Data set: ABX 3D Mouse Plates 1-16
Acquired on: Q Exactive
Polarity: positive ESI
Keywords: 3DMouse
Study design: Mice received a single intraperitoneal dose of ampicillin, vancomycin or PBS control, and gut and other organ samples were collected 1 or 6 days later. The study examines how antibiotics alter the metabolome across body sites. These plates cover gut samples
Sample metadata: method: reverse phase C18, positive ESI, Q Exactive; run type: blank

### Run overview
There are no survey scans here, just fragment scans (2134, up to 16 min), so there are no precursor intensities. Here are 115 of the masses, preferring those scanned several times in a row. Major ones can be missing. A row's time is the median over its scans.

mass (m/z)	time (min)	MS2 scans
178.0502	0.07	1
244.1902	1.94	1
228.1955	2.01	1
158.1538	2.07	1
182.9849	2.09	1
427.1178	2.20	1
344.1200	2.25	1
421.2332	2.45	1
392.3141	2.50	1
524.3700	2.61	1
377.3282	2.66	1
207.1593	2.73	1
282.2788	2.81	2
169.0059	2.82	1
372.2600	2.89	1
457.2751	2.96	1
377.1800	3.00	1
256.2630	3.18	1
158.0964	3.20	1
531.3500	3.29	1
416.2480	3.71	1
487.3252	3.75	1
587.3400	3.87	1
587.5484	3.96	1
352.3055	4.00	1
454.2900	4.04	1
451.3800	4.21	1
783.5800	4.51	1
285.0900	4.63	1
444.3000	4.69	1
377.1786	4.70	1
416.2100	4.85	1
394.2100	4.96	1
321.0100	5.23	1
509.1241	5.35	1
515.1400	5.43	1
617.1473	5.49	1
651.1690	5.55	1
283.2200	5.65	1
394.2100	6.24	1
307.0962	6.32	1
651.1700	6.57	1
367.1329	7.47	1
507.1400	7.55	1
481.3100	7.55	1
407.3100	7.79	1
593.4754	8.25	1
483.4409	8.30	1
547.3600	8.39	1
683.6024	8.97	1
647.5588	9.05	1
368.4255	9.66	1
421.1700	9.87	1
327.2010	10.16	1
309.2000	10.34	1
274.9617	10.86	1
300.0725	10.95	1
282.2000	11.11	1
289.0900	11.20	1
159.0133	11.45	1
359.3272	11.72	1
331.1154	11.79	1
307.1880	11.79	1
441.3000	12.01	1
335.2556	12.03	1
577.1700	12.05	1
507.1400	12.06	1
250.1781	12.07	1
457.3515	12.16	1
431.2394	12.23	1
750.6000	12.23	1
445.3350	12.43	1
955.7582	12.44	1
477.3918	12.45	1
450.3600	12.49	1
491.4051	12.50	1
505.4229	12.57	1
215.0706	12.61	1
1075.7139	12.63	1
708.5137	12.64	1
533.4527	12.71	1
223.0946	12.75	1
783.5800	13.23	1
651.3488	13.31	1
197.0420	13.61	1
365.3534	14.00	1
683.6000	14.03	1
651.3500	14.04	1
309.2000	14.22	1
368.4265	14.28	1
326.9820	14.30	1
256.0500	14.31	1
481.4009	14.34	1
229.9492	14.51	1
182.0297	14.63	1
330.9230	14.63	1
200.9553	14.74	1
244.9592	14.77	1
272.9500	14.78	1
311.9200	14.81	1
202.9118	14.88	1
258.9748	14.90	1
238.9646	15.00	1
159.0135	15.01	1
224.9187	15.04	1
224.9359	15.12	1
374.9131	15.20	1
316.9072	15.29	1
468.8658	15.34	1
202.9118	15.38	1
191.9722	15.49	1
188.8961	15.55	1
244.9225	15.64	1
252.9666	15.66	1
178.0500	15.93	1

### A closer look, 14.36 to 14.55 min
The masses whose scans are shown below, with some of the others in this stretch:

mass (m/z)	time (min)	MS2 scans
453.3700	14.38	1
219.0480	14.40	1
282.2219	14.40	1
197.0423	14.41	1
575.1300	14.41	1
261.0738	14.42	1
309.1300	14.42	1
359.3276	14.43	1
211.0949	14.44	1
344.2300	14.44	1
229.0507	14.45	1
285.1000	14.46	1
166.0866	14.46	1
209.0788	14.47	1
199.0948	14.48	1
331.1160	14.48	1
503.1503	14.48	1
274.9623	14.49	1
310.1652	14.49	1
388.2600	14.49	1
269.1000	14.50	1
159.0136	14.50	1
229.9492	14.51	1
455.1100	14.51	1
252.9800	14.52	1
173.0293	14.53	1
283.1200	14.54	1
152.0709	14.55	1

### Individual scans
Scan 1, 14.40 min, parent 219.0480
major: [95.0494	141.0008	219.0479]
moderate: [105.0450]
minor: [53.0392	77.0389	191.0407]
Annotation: [M+H]+ of C12H10O2S, probably Diphenylsulfone, O=S(=O)(c1ccccc1)c1ccccc1. Class: Benzene and substituted derivatives.
Peak formulas, by exact mass:
- m/z 219.0479 precursor
- m/z 141.0008 C6H5O2S+ from *S(=O)(=O)c1ccccc1
- m/z 95.0494 C6H7O+
- m/z 77.0389 C6H5+ phenyl
- m/z 53.0392 C4H5+
Candidates for C12H10O2S [M+H]+, with the chance of each:
- Diphenylsulfone, O=S(=O)(c1ccccc1)c1ccccc1, p=0.90
- not listed, p=0.10

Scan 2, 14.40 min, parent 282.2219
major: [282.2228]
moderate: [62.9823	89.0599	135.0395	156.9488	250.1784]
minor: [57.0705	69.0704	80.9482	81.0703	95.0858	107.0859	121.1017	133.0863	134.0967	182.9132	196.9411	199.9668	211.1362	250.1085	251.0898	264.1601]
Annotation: Best ion formula, uncertain: C20H28N+. This spectrum alone may not be enough to confirm it.

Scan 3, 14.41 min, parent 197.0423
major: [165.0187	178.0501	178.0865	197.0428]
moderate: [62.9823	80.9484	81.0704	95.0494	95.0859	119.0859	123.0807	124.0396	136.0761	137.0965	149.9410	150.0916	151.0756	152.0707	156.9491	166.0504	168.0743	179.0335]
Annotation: Not annotated.

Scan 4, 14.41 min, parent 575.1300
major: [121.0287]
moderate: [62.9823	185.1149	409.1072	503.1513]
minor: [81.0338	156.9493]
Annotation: Ranked ion formulas (unconfirmed): C32H24NaO9+, score 0.11.

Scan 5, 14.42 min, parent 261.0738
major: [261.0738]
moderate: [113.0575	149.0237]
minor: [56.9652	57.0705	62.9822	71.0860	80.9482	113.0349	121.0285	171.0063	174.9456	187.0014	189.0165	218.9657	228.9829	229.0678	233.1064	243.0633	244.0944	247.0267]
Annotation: Ion C12H14NaO5+, likely [M+Na]+ of C12H14O5; structure open. Class: Benzene and substituted derivatives.
Peak formulas, by exact mass:
- m/z 261.0738 precursor
- m/z 243.0633 C12H12NaO4+ (H2O lost)
- m/z 189.0165 C8H6NaO4+ (C4H8O lost)
- m/z 149.0237 C8H5O3+
- m/z 113.0575 C4H10NaO2+
- m/z 71.0860 C5H11+
- m/z 57.0705 C4H9+
Candidates for C12H14O5 [M+Na]+, with the chance of each:
- 2-butylperoxycarbonylbenzoic acid, CCCCOOC(=O)c1ccccc1C(=O)O, p=0.19
- not listed, p=0.81

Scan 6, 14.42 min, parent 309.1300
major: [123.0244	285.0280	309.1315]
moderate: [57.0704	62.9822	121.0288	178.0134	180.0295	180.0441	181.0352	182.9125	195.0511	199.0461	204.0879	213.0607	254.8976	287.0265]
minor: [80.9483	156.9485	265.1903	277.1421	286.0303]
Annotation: Likely calcium adduct ion: CaC14H25N2OS+.

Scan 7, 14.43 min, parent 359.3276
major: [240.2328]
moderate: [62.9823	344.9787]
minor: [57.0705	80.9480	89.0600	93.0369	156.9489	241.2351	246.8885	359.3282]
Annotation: Ranked ion formulas (unconfirmed): C20H43N2O3+, score 0.13.

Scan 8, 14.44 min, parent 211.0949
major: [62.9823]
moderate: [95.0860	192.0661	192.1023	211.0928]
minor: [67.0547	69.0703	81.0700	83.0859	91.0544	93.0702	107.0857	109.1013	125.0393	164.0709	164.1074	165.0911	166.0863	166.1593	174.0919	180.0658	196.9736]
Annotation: Best ion formula, uncertain: C9H16NaO4+. This spectrum alone may not be enough to confirm it.

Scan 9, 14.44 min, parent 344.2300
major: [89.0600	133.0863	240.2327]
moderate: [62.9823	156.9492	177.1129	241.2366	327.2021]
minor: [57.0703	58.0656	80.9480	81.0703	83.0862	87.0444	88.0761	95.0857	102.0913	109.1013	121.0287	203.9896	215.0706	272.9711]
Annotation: heptaethylene glycol, OCCOCCOCCOCCOCCOCCOCCO or a close isomer (C14H30O8, [M+NH4]+). Class: Organooxygen compounds.
Peak formulas, by exact mass:
- m/z 327.2021 C14H31O8+ (NH3 lost)
- m/z 177.1129 C8H17O4+
- m/z 133.0863 C6H13O3+
- m/z 109.1013 C8H13+
- m/z 89.0600 C4H9O2+
- m/z 57.0703 C4H9+
Candidates for C14H30O8 [M+NH4]+, with the chance of each:
- heptaethylene glycol, OCCOCCOCCOCCOCCOCCOCCO, p=0.46
- not listed, p=0.54

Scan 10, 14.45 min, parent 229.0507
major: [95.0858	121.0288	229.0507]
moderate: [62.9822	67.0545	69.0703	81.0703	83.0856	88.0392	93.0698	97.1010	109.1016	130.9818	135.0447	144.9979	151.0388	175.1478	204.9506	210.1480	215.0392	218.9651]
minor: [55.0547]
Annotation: Low-mass fragments fit 88.0392 C3H6NO2+.

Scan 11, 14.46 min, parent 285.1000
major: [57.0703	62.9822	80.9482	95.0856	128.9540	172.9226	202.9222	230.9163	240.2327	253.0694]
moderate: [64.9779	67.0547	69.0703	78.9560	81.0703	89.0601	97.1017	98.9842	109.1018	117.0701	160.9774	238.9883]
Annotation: Low-mass fragments fit 117.0701 C9H9+, 109.1018 C8H13+, 97.1017 C7H13+, 95.0856 C7H11+, 89.0601 C4H9O2+, 81.0703 C6H9+, 69.0703 C5H9+, 67.0547 C5H7+, 57.0703 C4H9+. Possible markers: 89.0601 (polyethylene glycol unit).

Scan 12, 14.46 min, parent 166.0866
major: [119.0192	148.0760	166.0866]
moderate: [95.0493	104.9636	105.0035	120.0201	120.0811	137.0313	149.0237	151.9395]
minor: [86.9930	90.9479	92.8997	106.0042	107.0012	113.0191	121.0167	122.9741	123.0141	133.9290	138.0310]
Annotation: Ion C9H12NO2+, likely [M+H]+ of C9H11NO2; structure open.

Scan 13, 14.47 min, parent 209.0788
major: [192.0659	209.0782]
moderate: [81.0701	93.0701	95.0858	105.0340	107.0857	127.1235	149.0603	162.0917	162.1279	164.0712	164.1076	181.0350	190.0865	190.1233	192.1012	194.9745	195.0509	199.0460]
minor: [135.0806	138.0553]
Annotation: Low-mass fragments fit 107.0857 C8H11+, 95.0858 C7H11+, 93.0701 C7H9+, 81.0701 C6H9+.

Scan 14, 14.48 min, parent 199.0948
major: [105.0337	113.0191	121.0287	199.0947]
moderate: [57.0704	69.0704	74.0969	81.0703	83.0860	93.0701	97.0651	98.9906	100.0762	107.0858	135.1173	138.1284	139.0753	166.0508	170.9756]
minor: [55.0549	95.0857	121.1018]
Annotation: Low-mass fragments fit 107.0858 C8H11+, 95.0857 C7H11+, 93.0701 C7H9+, 83.0860 C6H11+, 69.0704 C5H9+, 57.0704 C4H9+, 55.0549 C4H7+.

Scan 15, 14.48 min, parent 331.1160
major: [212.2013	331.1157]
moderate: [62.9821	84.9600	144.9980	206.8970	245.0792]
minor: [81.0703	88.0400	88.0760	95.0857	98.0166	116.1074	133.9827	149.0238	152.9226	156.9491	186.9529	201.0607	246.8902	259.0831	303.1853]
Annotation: Low-mass fragments fit 95.0857 C7H11+, 88.0760 C4H10NO+, 88.0400 C3H6NO2+, 81.0703 C6H9+.

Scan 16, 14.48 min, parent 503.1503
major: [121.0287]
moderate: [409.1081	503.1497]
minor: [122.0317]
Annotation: Ion C32H23O6+, likely [M+H]+ of C32H22O6; structure open. Class: Benzene and substituted derivatives.
Peak formulas, by exact mass:
- m/z 503.1497 precursor
- m/z 409.1081 C26H17O5+ (C6H6O lost)

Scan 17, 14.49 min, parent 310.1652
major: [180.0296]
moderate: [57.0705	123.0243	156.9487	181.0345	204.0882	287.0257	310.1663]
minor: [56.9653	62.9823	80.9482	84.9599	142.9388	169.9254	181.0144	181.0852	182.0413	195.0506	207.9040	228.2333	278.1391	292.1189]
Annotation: Best ion formula, uncertain: C16H24NO5+. Class: Benzene and substituted derivatives.
Peak formulas, by exact mass:
- m/z 310.1663 precursor
- m/z 278.1391 C15H20NO4+ (CH4O lost)
- m/z 204.0882 C8H14NO5+
- m/z 181.0852 C10H13O3+
- m/z 181.0144 C8H5O5+
- m/z 180.0296 C8H6NO4+
- m/z 57.0705 C4H9+

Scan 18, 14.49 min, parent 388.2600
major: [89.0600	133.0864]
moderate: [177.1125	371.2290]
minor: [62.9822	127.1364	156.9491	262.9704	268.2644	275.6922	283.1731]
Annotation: Low-mass fragments fit 89.0600 C4H9O2+. Possible markers: 89.0600 (polyethylene glycol unit). Ranked ion formulas (unconfirmed): C20H39NO4P+, score 0.12. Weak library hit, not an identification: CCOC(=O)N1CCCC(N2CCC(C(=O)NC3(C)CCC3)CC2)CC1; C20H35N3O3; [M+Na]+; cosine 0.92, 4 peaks.

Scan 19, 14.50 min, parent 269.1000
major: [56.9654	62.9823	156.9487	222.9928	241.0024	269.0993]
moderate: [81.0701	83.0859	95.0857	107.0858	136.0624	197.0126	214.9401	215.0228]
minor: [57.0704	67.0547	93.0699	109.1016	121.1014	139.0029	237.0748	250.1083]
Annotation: Low-mass fragments fit 109.1016 C8H13+, 107.0858 C8H11+, 95.0857 C7H11+, 93.0699 C7H9+, 83.0859 C6H11+, 81.0701 C6H9+, 67.0547 C5H7+, 57.0704 C4H9+.

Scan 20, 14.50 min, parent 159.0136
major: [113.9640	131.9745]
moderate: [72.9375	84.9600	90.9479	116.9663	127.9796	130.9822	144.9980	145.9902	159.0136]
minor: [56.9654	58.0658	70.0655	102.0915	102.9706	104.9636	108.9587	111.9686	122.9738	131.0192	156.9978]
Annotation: Likely inorganic or metal-containing ion.

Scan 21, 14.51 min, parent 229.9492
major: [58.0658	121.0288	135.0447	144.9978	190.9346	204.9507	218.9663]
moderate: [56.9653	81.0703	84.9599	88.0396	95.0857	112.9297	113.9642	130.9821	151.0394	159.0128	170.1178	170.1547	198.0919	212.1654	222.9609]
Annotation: No annotation.

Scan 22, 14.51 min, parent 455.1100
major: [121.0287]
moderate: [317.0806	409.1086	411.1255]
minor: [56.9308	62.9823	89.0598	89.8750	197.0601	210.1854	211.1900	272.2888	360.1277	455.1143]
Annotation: Best ion formula, uncertain: C27H19O7+.
Peak formulas, by exact mass:
- m/z 455.1143 precursor
- m/z 411.1255 C26H19O5+ (CO2 lost)
- m/z 409.1086 C26H17O5+ (CH2O2 lost)
- m/z 317.0806 C20H13O4+
- m/z 197.0601 C13H9O2+

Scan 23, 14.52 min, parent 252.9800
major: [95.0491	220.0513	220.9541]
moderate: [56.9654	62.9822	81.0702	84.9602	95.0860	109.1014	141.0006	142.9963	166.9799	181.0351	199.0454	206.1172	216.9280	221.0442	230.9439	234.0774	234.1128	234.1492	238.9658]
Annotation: Losses from the precursor: CH4O to 220.9541, C3H2O3 to 166.9799.

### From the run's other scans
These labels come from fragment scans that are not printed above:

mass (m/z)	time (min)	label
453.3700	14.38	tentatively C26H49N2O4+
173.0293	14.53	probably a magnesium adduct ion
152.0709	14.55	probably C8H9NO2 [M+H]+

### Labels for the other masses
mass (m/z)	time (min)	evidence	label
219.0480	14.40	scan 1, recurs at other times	likely Diphenylsulfone, C12H10O2S [M+H]+, usually a lab contaminant (perhaps background, or a peak's tail)
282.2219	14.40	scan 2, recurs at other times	tentatively C20H28N+ (perhaps background, or a peak's tail)
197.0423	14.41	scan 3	unassigned
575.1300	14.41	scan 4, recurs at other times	unassigned (perhaps background, or a peak's tail)
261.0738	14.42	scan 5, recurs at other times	probably C12H14O5 [M+Na]+ (perhaps background, or a peak's tail)
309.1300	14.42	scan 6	probably a calcium adduct ion
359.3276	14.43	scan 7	unassigned
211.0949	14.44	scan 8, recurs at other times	tentatively C9H16NaO4+ (perhaps background, or a peak's tail)
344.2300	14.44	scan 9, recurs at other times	heptaethylene glycol or an isomer, C14H30O8 [M+NH4]+, usually a lab contaminant (perhaps background, or a peak's tail)
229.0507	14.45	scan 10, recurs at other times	unassigned (perhaps background, or a peak's tail)
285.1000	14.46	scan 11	unassigned
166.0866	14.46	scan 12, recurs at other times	probably C9H11NO2 [M+H]+ (perhaps background, or a peak's tail)
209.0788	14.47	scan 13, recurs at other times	unassigned (perhaps background, or a peak's tail)
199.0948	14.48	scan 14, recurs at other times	unassigned (perhaps background, or a peak's tail)
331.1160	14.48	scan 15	unassigned
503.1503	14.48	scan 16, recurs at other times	probably C32H22O6 [M+H]+ (perhaps background, or a peak's tail)
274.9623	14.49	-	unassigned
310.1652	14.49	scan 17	tentatively C16H24NO5+
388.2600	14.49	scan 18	unassigned
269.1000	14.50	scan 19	unassigned
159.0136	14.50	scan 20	probably an inorganic or metal-containing ion
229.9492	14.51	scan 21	unassigned
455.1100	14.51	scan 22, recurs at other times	tentatively C27H19O7+ (perhaps background, or a peak's tail)
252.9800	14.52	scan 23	unassigned
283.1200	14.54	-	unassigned